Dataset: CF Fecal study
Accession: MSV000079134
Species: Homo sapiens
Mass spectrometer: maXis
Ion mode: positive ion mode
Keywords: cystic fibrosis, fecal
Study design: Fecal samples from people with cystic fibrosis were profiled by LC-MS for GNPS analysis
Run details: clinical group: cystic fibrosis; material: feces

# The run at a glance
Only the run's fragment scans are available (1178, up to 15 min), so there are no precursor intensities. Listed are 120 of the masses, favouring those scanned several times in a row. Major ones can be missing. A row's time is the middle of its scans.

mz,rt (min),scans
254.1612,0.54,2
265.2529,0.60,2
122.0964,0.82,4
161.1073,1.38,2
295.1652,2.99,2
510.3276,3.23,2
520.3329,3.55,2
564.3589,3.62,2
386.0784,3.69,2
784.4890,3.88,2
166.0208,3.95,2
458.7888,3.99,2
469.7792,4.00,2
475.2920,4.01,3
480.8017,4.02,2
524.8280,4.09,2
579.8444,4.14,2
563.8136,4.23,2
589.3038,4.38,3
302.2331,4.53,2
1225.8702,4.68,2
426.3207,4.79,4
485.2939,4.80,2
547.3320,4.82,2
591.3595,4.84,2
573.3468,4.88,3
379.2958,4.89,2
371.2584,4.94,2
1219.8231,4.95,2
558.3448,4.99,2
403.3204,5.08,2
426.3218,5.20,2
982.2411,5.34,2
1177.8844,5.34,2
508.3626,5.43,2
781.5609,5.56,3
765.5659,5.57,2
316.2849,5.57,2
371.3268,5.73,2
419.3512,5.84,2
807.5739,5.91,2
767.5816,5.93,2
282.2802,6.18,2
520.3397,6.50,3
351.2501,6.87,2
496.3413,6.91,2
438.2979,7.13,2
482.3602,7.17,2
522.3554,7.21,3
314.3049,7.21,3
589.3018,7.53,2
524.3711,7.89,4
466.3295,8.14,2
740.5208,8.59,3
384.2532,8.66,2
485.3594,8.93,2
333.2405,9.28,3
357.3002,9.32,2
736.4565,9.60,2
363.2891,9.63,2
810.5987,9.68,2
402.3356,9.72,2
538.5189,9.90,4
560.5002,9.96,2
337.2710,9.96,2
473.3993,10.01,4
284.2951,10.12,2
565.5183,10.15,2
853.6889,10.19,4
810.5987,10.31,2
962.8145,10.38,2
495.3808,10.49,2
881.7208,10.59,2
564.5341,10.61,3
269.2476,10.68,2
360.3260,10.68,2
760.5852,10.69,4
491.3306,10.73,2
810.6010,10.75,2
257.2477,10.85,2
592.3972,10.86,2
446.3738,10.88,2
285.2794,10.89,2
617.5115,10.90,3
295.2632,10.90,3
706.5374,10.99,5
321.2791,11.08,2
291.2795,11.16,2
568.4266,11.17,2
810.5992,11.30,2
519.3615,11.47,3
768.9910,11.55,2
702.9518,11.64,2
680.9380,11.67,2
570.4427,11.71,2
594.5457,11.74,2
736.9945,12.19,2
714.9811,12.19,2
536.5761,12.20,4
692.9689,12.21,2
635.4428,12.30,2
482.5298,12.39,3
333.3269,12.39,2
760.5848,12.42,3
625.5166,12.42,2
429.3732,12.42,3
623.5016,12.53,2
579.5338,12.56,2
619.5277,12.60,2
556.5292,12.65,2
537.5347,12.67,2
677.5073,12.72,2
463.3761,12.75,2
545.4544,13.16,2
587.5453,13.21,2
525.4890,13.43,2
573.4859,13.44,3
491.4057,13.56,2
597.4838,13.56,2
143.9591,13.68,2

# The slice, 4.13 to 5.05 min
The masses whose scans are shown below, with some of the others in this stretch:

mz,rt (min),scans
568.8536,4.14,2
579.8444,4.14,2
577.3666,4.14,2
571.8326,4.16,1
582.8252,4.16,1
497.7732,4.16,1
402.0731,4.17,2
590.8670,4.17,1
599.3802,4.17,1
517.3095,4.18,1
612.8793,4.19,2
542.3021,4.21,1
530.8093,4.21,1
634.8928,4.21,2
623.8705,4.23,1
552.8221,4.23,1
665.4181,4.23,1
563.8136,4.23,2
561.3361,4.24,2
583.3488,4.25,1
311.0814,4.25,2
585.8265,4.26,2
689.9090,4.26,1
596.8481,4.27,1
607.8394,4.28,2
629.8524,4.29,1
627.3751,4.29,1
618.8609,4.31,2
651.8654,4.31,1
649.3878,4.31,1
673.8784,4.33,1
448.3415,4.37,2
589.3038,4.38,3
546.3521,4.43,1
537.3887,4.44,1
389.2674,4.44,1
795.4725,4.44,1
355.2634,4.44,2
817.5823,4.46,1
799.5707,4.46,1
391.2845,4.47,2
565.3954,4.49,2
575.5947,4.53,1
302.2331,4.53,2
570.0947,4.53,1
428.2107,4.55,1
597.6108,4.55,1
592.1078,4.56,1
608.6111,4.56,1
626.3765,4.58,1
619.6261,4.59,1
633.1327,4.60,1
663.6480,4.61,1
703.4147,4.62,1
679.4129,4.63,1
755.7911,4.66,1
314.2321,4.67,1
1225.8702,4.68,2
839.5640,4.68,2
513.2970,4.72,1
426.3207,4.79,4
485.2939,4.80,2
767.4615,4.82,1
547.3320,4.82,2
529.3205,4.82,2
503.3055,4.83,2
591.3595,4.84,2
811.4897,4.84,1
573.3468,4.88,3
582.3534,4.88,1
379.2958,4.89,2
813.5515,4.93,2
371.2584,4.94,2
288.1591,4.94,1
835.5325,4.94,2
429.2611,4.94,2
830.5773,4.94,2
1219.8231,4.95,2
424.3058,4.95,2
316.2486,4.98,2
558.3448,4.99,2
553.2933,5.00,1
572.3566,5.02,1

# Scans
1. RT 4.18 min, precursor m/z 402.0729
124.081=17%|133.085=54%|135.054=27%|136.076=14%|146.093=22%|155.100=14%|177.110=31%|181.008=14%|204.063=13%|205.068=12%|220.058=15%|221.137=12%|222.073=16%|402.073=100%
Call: C16H15F3N3O4S+; most likely C16H14F3N3O4S as [M+H]+. No structure assigned. Estimated probability 0.90. Likely class: Benzimidazoles.
Chance of each structure for C16H14F3N3O4S [M+H]+:
- 50% Cc1c(OCC(F)(F)F)ccnc1CS(=O)(=O)c1nc2ccc(O)cc2[nH]1
- 9% Cc1c(OCC(F)(F)F)cc[n+]([O-])c1CS(=O)(=O)c1nc2ccccc2[nH]1
- 41% something else
Peak formulas, by exact mass:
- 402.073: C16H15F3N3O4S+ precursor
- 146.093: C5H12N3O2+
- 135.054: C7H7N2O+

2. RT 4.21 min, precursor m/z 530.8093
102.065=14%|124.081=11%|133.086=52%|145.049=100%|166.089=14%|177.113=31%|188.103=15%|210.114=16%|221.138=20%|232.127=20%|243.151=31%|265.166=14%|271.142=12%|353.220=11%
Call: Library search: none. No formula scored well.

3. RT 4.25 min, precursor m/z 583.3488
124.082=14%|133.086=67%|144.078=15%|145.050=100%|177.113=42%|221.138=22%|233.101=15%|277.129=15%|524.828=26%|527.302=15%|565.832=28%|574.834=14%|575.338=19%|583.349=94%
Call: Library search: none. No formula scored well. Small ions: 133.086 C6H13O3+. Commonly read as 133.086 (polyethylene glycol unit), though other structures fit.

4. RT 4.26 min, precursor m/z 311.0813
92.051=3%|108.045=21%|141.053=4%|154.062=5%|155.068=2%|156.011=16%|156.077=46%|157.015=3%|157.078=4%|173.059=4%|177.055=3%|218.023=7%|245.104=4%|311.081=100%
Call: The ion is C12H15N4O4S+. Estimated probability 1.00. Likely class: Benzene and substituted derivatives.
Peak formulas, by exact mass:
- 311.081: C12H15N4O4S+ precursor
- 245.104: C12H13N4O2+ loss of H2O2S
- 218.023: C6H8N3O4S+ loss of C6H7N
- 177.055: C10H9O3+
- 156.077: C6H10N3O2+
- 156.011: C6H6NO2S+
- 154.062: C6H8N3O2+
- 108.045: C6H6NO+

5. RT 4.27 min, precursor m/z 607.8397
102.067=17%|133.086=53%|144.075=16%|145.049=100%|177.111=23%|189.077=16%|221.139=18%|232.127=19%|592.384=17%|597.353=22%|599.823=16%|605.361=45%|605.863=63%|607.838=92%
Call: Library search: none. No formula scored well. Small ions: 133.086 C6H13O3+. Commonly read as 133.086 (polyethylene glycol unit), though other structures fit.

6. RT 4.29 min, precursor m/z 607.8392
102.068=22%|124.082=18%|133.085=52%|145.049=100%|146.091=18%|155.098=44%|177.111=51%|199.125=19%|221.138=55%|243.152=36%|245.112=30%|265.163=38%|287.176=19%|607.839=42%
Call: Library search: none. No formula scored well. Small ions: 146.091 C5H12N3O2+.

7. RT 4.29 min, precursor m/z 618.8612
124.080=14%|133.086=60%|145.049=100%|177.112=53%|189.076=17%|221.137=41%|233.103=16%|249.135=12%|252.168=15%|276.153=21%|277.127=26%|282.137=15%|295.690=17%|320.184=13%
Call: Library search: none. No formula scored well.

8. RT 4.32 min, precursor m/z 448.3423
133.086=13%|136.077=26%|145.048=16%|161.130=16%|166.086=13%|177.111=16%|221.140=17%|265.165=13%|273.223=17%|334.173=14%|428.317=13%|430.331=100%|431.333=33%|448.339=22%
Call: The ion is C27H46NO4+.

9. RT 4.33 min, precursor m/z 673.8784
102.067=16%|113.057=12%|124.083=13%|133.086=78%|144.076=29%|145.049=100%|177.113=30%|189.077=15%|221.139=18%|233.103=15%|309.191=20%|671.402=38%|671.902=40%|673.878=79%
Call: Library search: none. No formula scored well. Small ions: 144.076 C5H10N3O2+.

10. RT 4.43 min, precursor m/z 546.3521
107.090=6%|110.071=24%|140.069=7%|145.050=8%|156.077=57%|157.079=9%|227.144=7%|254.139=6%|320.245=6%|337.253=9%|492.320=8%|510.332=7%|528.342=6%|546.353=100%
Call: C30H48N3O6+; most likely C30H47N3O6 as [M+H]+. No structure assigned. Estimated probability 0.76.
Peak formulas, by exact mass:
- 546.353: C30H48N3O6+ precursor
- 528.342: C30H46N3O5+ loss of H2O
- 510.332: C30H44N3O4+ loss of 2 H2O
- 492.320: C30H42N3O3+ loss of 3 H2O
- 337.253: C24H33O+
- 320.245: C16H34NO5+
- 254.139: C13H20NO4+
- 227.144: C16H19O+
- 156.077: C6H10N3O2+
- 145.050: C6H9O4+
- 110.071: C5H8N3+

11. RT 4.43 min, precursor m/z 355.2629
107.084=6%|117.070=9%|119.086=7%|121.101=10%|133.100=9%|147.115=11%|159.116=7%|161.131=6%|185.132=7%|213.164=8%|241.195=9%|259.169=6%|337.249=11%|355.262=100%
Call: The ion is C24H35O2+. Possibly formed in the source.

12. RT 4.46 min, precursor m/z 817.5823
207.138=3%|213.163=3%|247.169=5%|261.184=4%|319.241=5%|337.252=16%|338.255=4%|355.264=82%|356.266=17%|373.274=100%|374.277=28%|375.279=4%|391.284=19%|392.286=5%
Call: The ion is C48H81O10+. Estimated probability 1.00.
Peak formulas, by exact mass:
- 391.284: C24H39O4+
- 373.274: C24H37O3+
- 355.264: C24H35O2+
- 337.252: C24H33O+
- 319.241: C24H31+
- 247.169: C16H23O2+

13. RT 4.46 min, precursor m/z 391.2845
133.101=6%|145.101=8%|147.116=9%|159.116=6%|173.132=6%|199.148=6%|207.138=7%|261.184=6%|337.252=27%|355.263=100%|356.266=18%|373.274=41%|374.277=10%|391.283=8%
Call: The ion is C24H39O4+. Estimated probability 1.00. Likely class: Steroids and steroid derivatives.
Peak formulas, by exact mass:
- 391.283: C24H39O4+ precursor
- 373.274: C24H37O3+ loss of H2O
- 355.263: C24H35O2+ loss of 2 H2O
- 337.252: C24H33O+ loss of 3 H2O
- 261.184: C17H25O2+
- 207.138: C13H19O2+
- 199.148: C15H19+
- 173.132: C13H17+
- 159.116: C12H15+
- 147.116: C11H15+
- 145.101: C11H13+
- 133.101: C10H13+

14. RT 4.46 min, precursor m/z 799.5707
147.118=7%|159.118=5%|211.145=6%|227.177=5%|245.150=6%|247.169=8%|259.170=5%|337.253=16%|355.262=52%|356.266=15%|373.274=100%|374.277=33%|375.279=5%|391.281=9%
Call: Best ion formula, uncertain: C48H79O9+. Another ion of the same compound would help confirm this. Estimated probability 0.90.
Peak formulas, by exact mass:
- 373.274: C24H37O3+
- 355.262: C24H35O2+
- 337.253: C24H33O+
- 259.170: C17H23O2+
- 247.169: C16H23O2+
- 159.118: C12H15+

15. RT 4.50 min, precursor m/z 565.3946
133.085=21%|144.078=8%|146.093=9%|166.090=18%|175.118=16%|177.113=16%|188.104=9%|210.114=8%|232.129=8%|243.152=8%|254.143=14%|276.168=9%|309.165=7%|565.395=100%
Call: Likely Arg-CA, CC(CCC(=O)NC(CCCNC(=N)N)C(=O)O)C1CCC2C3C(O)CC4CC(O)CCC4(C)C3CC(O)C12C or a close isomer (C30H52N4O6, [M+H]+). This scan alone may not settle the call. Estimated probability 0.77.
Chance of each structure for C30H52N4O6 [M+H]+:
- 23% Arg-CA, CC(CCC(=O)NC(CCCNC(=N)N)C(=O)O)C1CCC2C3C(O)CC4CC(O)CCC4(C)C3CC(O)C12C
- 77% something else
Peak formulas, by exact mass:
- 565.395: C30H53N4O6+ precursor
- 309.165: C24H21+
- 232.129: C9H18N3O4+
- 210.114: C14H14N2+•
- 188.104: C7H14N3O3+
- 146.093: C5H12N3O2+

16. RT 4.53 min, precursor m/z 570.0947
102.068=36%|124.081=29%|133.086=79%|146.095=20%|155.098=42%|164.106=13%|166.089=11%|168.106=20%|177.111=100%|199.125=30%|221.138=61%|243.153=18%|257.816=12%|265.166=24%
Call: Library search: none. No formula scored well. Small ions: 133.086 C6H13O3+. Commonly read as 133.086 (polyethylene glycol unit), though other structures fit.

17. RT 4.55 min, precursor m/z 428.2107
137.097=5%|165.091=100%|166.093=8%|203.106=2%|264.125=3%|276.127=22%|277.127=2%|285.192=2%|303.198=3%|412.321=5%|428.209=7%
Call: C21H34NO6S+; most likely C21H33NO6S as [M+H]+. No structure assigned. Estimated probability 0.88.
Chance of each structure for C21H33NO6S [M+H]+:
- 23% Cc1c(C)c2c(c(C)c1O)CCC(C)(CCCC(C)C(=O)NCCS(=O)(=O)O)O2 (in silico)
- 77% something else
Peak formulas, by exact mass:
- 428.209: C21H34NO6S+ precursor
- 276.127: C12H22NO4S+
- 165.091: C10H13O2+
- 137.097: C9H13O+

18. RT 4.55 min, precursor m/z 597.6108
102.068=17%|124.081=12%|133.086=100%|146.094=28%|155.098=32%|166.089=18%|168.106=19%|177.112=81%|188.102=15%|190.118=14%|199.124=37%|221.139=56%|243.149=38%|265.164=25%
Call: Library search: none. No formula scored well.

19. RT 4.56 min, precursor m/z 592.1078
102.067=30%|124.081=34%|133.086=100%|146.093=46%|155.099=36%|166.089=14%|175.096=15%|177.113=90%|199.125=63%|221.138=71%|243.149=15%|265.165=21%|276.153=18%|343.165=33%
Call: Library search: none. No formula scored well.

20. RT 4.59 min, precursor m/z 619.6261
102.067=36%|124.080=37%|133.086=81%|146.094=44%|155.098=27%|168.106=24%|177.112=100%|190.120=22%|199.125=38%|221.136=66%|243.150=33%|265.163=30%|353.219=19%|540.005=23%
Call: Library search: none. No formula scored well. Small ions: 133.086 C6H13O3+. Commonly read as 133.086 (polyethylene glycol unit), though other structures fit.

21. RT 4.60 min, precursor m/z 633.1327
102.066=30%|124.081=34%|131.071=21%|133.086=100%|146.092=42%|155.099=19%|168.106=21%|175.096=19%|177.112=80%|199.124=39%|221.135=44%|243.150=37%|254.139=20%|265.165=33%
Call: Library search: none. No formula scored well. Small ions: 146.092 C5H12N3O2+, 131.071 C6H11O3+.

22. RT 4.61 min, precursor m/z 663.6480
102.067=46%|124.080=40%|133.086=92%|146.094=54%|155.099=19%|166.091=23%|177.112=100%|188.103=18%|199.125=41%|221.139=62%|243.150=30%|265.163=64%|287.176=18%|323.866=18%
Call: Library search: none. No formula scored well. Small ions: 133.086 C6H13O3+. Commonly read as 133.086 (polyethylene glycol unit), though other structures fit.

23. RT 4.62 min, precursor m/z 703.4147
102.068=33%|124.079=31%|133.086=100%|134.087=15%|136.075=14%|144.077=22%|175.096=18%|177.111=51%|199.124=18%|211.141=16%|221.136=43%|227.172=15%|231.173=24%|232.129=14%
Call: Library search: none. No formula scored well. Small ions: 133.086 C6H13O3+. Commonly read as 133.086 (polyethylene glycol unit), though other structures fit.

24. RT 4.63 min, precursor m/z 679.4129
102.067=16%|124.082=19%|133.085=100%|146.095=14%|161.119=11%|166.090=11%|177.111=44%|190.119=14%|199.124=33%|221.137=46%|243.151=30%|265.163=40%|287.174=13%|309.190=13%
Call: [M+H]+ of C30H62O16; best candidate, uncertain: HO-PEG15-OH, OCCOCCOCCOCCOCCOCCOCCOCCOCCOCCOCCOCCOCCOCCOCCO. Estimated probability 0.57. Likely class: Organooxygen compounds.
Chance of each structure for C30H62O16 [M+H]+:
- 57% HO-PEG15-OH, OCCOCCOCCOCCOCCOCCOCCOCCOCCOCCOCCOCCOCCOCCOCCO
- 43% something else
Peak formulas, by exact mass:
- 309.190: C14H29O7+
- 265.163: C12H25O6+
- 221.137: C10H21O5+
- 177.111: C8H17O4+
- 133.085: C6H13O3+

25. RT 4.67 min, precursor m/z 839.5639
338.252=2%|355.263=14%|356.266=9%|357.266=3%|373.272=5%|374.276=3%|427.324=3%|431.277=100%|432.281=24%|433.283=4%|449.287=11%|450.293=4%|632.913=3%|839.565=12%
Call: The ion is C48H80NaO10+. Estimated probability 1.00.

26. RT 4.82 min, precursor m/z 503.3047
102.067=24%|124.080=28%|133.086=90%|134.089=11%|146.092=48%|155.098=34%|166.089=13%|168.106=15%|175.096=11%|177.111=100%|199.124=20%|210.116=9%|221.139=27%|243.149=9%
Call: [M+H]+ of C22H46O12, probably undecaethylene glycol, OCCOCCOCCOCCOCCOCCOCCOCCOCCOCCOCCO. Estimated probability 0.78.
Chance of each structure for C22H46O12 [M+H]+:
- 78% undecaethylene glycol, OCCOCCOCCOCCOCCOCCOCCOCCOCCOCCOCCO
- 22% something else
Peak formulas, by exact mass:
- 221.139: C10H21O5+
- 177.111: C8H17O4+
- 175.096: C8H15O4+
- 133.086: C6H13O3+

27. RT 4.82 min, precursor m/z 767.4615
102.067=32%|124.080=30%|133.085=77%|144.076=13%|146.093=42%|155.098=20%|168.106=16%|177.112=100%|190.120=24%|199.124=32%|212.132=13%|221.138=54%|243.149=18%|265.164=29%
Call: [M+H]+ of C34H70O18; best candidate, uncertain: HO-PEG17-OH, OCCOCCOCCOCCOCCOCCOCCOCCOCCOCCOCCOCCOCCOCCOCCOCCOCCO. Estimated probability 0.68.
Chance of each structure for C34H70O18 [M+H]+:
- 68% HO-PEG17-OH, OCCOCCOCCOCCOCCOCCOCCOCCOCCOCCOCCOCCOCCOCCOCCOCCOCCO
- 32% something else
Peak formulas, by exact mass:
- 265.164: C12H25O6+
- 221.138: C10H21O5+
- 177.112: C8H17O4+
- 133.085: C6H13O3+

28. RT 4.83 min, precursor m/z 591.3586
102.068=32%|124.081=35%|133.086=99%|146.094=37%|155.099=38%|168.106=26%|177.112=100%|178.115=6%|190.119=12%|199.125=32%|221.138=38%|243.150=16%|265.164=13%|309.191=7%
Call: [M+H]+ of C26H54O14; best candidate, uncertain: HO-PEG13-OH, OCCOCCOCCOCCOCCOCCOCCOCCOCCOCCOCCOCCOCCO. Estimated probability 0.59.
Chance of each structure for C26H54O14 [M+H]+:
- 59% HO-PEG13-OH, OCCOCCOCCOCCOCCOCCOCCOCCOCCOCCOCCOCCOCCO
- 41% something else
Peak formulas, by exact mass:
- 309.191: C14H29O7+
- 265.164: C12H25O6+
- 221.138: C10H21O5+
- 177.112: C8H17O4+
- 133.086: C6H13O3+

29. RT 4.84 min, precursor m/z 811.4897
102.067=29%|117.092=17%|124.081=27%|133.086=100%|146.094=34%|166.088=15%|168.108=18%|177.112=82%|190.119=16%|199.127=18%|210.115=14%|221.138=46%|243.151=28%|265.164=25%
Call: C36H75O19+; most likely C36H74O19 as [M+H]+. No structure assigned. Estimated probability 0.80.
Chance of each structure for C36H74O19 [M+H]+:
- 47% OCCOCCOCCOCCOCCOCCOCCOCCOCCOCCOCCOCCOCCOCCOCCOCCOCCOCCO
- 53% something else
Peak formulas, by exact mass:
- 265.164: C12H25O6+
- 221.138: C10H21O5+
- 177.112: C8H17O4+
- 133.086: C6H13O3+

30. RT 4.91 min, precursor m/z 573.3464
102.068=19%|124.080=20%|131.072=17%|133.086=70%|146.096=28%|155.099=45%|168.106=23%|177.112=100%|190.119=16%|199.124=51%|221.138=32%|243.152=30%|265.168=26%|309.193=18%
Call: Elutes with scan 28, and together they fit one molecule, C26H54O14, as [M+H]+ there and [M+H-H2O]+ here. So this ion is probably C26H53O13+.

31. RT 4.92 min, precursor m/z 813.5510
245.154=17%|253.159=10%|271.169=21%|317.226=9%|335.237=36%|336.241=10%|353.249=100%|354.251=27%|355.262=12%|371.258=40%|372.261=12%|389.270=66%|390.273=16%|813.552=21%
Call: The ion is C48H77O10+. Estimated probability 1.00.
Peak formulas, by exact mass:
- 813.552: C48H77O10+ precursor
- 389.270: C24H37O4+
- 371.258: C24H35O3+
- 355.262: C24H35O2+
- 353.249: C24H33O2+
- 335.237: C24H31O+
- 317.226: C24H29+
- 271.169: C18H23O2+
- 253.159: C18H21O+
- 245.154: C16H21O2+

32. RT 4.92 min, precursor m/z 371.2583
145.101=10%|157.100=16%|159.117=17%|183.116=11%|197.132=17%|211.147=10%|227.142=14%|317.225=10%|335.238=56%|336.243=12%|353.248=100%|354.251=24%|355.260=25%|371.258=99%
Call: Level 3: related to the [M+H-H2O]+ ion of a known compound, CC(CCC(=O)O)C1CCC2C3CC(=O)C4CC(O)CCC4(C)C3CCC12C, with -H2 (-2.0157 Da). Ion formula C24H35O3+. The formula is firmer than the structure.
Peak formulas, by exact mass:
- 371.258: C24H35O3+ precursor
- 353.248: C24H33O2+ loss of H2O
- 335.238: C24H31O+ loss of 2 H2O
- 317.225: C24H29+ loss of 3 H2O
- 227.142: C16H19O+
- 211.147: C16H19+
- 197.132: C15H17+
- 183.116: C14H15+
- 159.117: C12H15+
- 157.100: C12H13+
- 145.101: C11H13+

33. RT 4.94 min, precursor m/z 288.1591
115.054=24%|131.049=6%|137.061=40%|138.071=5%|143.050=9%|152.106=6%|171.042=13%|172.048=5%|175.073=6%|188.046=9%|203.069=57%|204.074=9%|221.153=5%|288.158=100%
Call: [M+H]+ of C17H21NO3; best candidate, uncertain: Feruperin, COc1cc(C=CC=CC(=O)N2CCCCC2)ccc1O. Estimated probability 0.66.
Chance of each structure for C17H21NO3 [M+H]+:
- 66% Feruperin, COc1cc(C=CC=CC(=O)N2CCCCC2)ccc1O
- 3% COc1ccc(C=CC=CC(=O)N2CCCCC2)cc1O (in silico)
- 31% something else
Peak formulas, by exact mass:
- 288.158: C17H22NO3+ precursor
- 221.153: C14H21O2+ loss of C3HNO
- 203.069: C12H11O3+ loss of C5H11N
- 188.046: C11H8O3+•
- 152.106: C9H14NO+
- 143.050: C10H7O+
- 137.061: C8H9O2+
- 131.049: C9H7O+
- 115.054: C9H7+

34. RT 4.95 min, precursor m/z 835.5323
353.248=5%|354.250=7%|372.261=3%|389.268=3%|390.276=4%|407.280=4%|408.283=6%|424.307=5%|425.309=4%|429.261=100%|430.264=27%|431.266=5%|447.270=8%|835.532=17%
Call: The ion is C48H76NaO10+. Estimated probability 0.97. Likely class: Steroids and steroid derivatives.
Peak formulas, by exact mass:
- 835.532: C48H76NaO10+ precursor
- 353.248: C24H33O2+

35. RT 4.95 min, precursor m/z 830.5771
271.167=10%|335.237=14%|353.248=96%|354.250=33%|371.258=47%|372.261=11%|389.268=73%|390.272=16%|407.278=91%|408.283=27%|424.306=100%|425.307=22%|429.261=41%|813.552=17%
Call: The ion is C48H80NO10+. Another ion of the same compound would help confirm this. Estimated probability 0.93.
Peak formulas, by exact mass:
- 813.552: C48H77O10+ loss of NH3
- 429.261: C26H37O5+
- 424.306: C24H42NO5+
- 407.278: C24H39O5+
- 389.268: C24H37O4+
- 371.258: C24H35O3+
- 353.248: C24H33O2+
- 335.237: C24H31O+

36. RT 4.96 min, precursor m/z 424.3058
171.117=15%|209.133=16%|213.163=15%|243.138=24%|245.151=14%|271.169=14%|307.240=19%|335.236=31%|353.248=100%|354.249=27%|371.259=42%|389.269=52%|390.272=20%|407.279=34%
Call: [M+NH4]+ of C24H38O5, probably 3-alpha-7-beta-12-keto, CC(CCC(=O)O)C1CCC2C3C(O)CC4CC(O)CCC4(C)C3CC(=O)C12C. Estimated probability 0.77. Likely class: Steroids and steroid derivatives.
Chance of each structure for C24H38O5 [M+NH4]+:
- 77% 3-alpha-7-beta-12-keto, CC(CCC(=O)O)C1CCC2C3C(O)CC4CC(O)CCC4(C)C3CC(=O)C12C
- 23% something else
Peak formulas, by exact mass:
- 407.279: C24H39O5+ loss of NH3
- 389.269: C24H37O4+ loss of H2O + NH3
- 371.259: C24H35O3+ loss of 2 H2O + NH3
- 353.248: C24H33O2+
- 335.236: C24H31O+
- 307.240: C23H31+
- 213.163: C16H21+
- 209.133: C16H17+
- 171.117: C13H15+

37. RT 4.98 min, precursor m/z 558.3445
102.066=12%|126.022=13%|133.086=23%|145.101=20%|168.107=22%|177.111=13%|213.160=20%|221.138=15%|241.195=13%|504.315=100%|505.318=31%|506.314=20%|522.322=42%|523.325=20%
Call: [M+H]+ of C29H51NO7S; a weak lead is CC(CCCC(C)C1CCC2C3C(O)CC4CC(O)CCC4(C)C3CC(O)C12C)C(=O)NCCS(=O)(=O)O or something close to it. Estimated probability 0.51.
Chance of each structure for C29H51NO7S [M+H]+:
- 41% CC(CCCC(C)C1CCC2C3C(O)CC4CC(O)CCC4(C)C3CC(O)C12C)C(=O)NCCS(=O)(=O)O
- 6% CC(CCCC(C)C1CCC2C3C(O)CC4CC(O)CC(O)C4(C)C3CCC12C)C(=O)NCCS(=O)(=O)O
- 53% something else
Peak formulas, by exact mass:
- 522.322: C29H48NO5S+ loss of 2 H2O
- 506.314: C25H48NO7S+ loss of C4H4
- 504.315: C29H46NO4S+ loss of 3 H2O
- 241.195: C18H25+
- 145.101: C11H13+
- 126.022: C2H8NO3S+

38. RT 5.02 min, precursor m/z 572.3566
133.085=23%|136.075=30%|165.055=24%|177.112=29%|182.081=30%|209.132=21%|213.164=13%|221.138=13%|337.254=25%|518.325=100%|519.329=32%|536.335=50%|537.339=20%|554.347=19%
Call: Likely Tyr-CA, CC(CCC(=O)NC(Cc1ccc(O)cc1)C(=O)O)C1CCC2C3C(O)CC4CC(O)CCC4(C)C3CC(O)C12C or a close isomer (C33H49NO7, [M+H]+). Estimated probability 0.87. Likely class: Steroids and steroid derivatives.
Chance of each structure for C33H49NO7 [M+H]+:
- 19% Tyr-CA, CC(CCC(=O)NC(Cc1ccc(O)cc1)C(=O)O)C1CCC2C3C(O)CC4CC(O)CCC4(C)C3CC(O)C12C
- 81% something else
Peak formulas, by exact mass:
- 554.347: C33H48NO6+ loss of H2O
- 536.335: C33H46NO5+ loss of 2 H2O
- 518.325: C33H44NO4+ loss of 3 H2O
- 337.254: C24H33O+
- 213.164: C16H21+
- 209.132: C16H17+
- 182.081: C9H12NO3+
- 165.055: C9H9O3+
- 136.075: C8H10NO+

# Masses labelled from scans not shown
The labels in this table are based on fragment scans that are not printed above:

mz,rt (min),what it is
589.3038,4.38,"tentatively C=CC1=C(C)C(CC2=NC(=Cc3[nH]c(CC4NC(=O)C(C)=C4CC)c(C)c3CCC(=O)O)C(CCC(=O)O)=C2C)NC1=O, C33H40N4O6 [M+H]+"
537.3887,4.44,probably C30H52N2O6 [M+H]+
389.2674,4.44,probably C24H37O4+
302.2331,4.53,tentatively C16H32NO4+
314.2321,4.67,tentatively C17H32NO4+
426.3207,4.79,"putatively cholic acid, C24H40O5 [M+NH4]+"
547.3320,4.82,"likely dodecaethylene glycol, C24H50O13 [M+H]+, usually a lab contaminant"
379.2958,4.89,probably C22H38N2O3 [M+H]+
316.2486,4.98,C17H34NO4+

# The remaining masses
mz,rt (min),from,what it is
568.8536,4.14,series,"probably an ethoxylated polymer, one of a series with steps of C2H4O"
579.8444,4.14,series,"probably an ethoxylated polymer, one of a series with steps of C2H4O"
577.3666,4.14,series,"probably an ethoxylated polymer, one of a series with steps of C2H4O"
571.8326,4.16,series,"probably an ethoxylated polymer, one of a series with steps of C2H4O"
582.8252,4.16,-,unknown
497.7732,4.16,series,"probably an ethoxylated polymer, one of a series with steps of C2H4O"
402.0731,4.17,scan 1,probably C16H14F3N3O4S [M+H]+
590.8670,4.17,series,"probably an ethoxylated polymer, one of a series with steps of C2H4O"
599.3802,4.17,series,"probably an ethoxylated polymer, one of a series with steps of C2H4O"
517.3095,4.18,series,"probably an ethoxylated polymer, one of a series with steps of C2H4O"
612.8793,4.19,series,"probably an ethoxylated polymer, one of a series with steps of C2H4O"
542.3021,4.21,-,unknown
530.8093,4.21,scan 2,unknown
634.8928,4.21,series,"probably an ethoxylated polymer, one of a series with steps of C2H4O"
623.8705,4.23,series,"probably an ethoxylated polymer, one of a series with steps of C2H4O"
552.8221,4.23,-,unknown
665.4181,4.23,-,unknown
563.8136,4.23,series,"probably an ethoxylated polymer, one of a series with steps of C2H4O"
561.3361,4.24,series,"probably an ethoxylated polymer, one of a series with steps of C2H4O"
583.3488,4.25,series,"probably an ethoxylated polymer, one of a series with steps of C2H4O"
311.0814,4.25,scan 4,C12H15N4O4S+
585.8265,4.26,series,"probably an ethoxylated polymer, one of a series with steps of C2H4O"
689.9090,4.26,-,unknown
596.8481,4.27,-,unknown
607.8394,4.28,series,"probably an ethoxylated polymer, one of a series with steps of C2H4O"
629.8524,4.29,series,"probably an ethoxylated polymer, one of a series with steps of C2H4O"
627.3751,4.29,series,"probably an ethoxylated polymer, one of a series with steps of C2H4O"
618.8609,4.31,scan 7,unknown
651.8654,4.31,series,"probably an ethoxylated polymer, one of a series with steps of C2H4O"
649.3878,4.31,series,"probably an ethoxylated polymer, one of a series with steps of C2H4O"
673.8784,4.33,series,"probably an ethoxylated polymer, one of a series with steps of C2H4O"
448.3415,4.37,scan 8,probably C27H46NO4+
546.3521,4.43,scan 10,probably C30H47N3O6 [M+H]+
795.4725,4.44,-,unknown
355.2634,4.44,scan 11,probably C24H35O2+
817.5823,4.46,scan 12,C48H81O10+
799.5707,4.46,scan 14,tentatively C48H79O9+
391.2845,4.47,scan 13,C24H39O4+
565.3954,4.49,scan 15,"likely Arg-CA or an isomer, C30H52N4O6 [M+H]+"
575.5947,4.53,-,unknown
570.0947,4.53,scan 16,unknown
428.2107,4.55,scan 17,probably C21H33NO6S [M+H]+
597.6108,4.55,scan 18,unknown
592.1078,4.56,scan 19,unknown
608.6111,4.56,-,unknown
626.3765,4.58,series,"probably an ethoxylated polymer, one of a series with steps of C2H4O"
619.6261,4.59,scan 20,unknown
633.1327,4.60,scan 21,unknown
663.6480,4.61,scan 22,unknown
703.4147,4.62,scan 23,unknown
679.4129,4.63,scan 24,"tentatively HO-PEG15-OH, C30H62O16 [M+H]+, usually a lab contaminant"
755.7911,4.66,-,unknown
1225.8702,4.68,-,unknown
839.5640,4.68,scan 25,C48H80NaO10+
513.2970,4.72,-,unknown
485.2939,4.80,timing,"probably [M+H-H2O]+ of the molecule that gives 503.3055 (likely undecaethylene glycol), usually a lab contaminant"
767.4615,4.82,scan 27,"tentatively HO-PEG17-OH, C34H70O18 [M+H]+, usually a lab contaminant"
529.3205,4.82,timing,"probably [M+H-H2O]+ of the molecule that gives 547.3320 (likely dodecaethylene glycol), usually a lab contaminant"
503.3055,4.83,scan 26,"likely undecaethylene glycol, C22H46O12 [M+H]+, usually a lab contaminant"
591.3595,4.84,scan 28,"tentatively HO-PEG13-OH, C26H54O14 [M+H]+, usually a lab contaminant"
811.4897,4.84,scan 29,probably C36H74O19 [M+H]+
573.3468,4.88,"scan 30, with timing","probably [M+H-H2O]+ of the molecule that gives 591.3595 (tentatively HO-PEG13-OH), usually a lab contaminant"
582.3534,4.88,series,"probably an ethoxylated polymer, one of a series with steps of C2H4O"
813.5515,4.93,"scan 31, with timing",probably [2M+H]+ of the molecule that gives 424.3058 (likely 3-alpha-7-beta-12-keto)
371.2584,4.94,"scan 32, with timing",probably [M+H-2H2O]+ of the molecule that gives 424.3058 (likely 3-alpha-7-beta-12-keto)
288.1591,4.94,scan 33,"tentatively Feruperin, C17H21NO3 [M+H]+"
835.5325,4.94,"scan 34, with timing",probably [2M+Na]+ of the molecule that gives 424.3058 (likely 3-alpha-7-beta-12-keto)
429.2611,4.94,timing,probably [M+Na]+ of the molecule that gives 424.3058 (likely 3-alpha-7-beta-12-keto)
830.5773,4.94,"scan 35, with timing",probably [2M+NH4]+ of the molecule that gives 424.3058 (likely 3-alpha-7-beta-12-keto)
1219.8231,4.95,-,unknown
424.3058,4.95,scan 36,"likely 3-alpha-7-beta-12-keto, C24H38O5 [M+NH4]+"
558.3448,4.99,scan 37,"tentatively CC(CCCC(C)C1CCC2C3C(O)CC4CC(O)CCC4(C)C3CC(O)C12C)C(=O)NCCS(=O)(=O)O or an isomer, C29H51NO7S [M+H]+"
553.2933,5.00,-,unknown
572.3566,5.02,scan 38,"likely Tyr-CA or an isomer, C33H49NO7 [M+H]+"

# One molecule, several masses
- At 4.82 min, 2 masses probably come from one molecule, likely dodecaethylene glycol (C24H50O13), usually a lab contaminant: 547.3320 [M+H]+ and 529.3205 [M+H-H2O]+.
- At 4.83 min, 2 masses probably come from one molecule, likely undecaethylene glycol (C22H46O12), usually a lab contaminant: 503.3055 [M+H]+ and 485.2939 [M+H-H2O]+.
- At 4.84 min, 2 masses probably come from one molecule, tentatively HO-PEG13-OH (C26H54O14), usually a lab contaminant: 591.3595 [M+H]+ and 573.3468 [M+H-H2O]+.
- At 4.95 min, 6 masses probably come from one molecule, likely 3-alpha-7-beta-12-keto (C24H38O5): 424.3058 [M+NH4]+, 429.2611 [M+Na]+, 371.2584 [M+H-2H2O]+, 813.5515 [2M+H]+, 835.5325 [2M+Na]+ and 830.5773 [2M+NH4]+.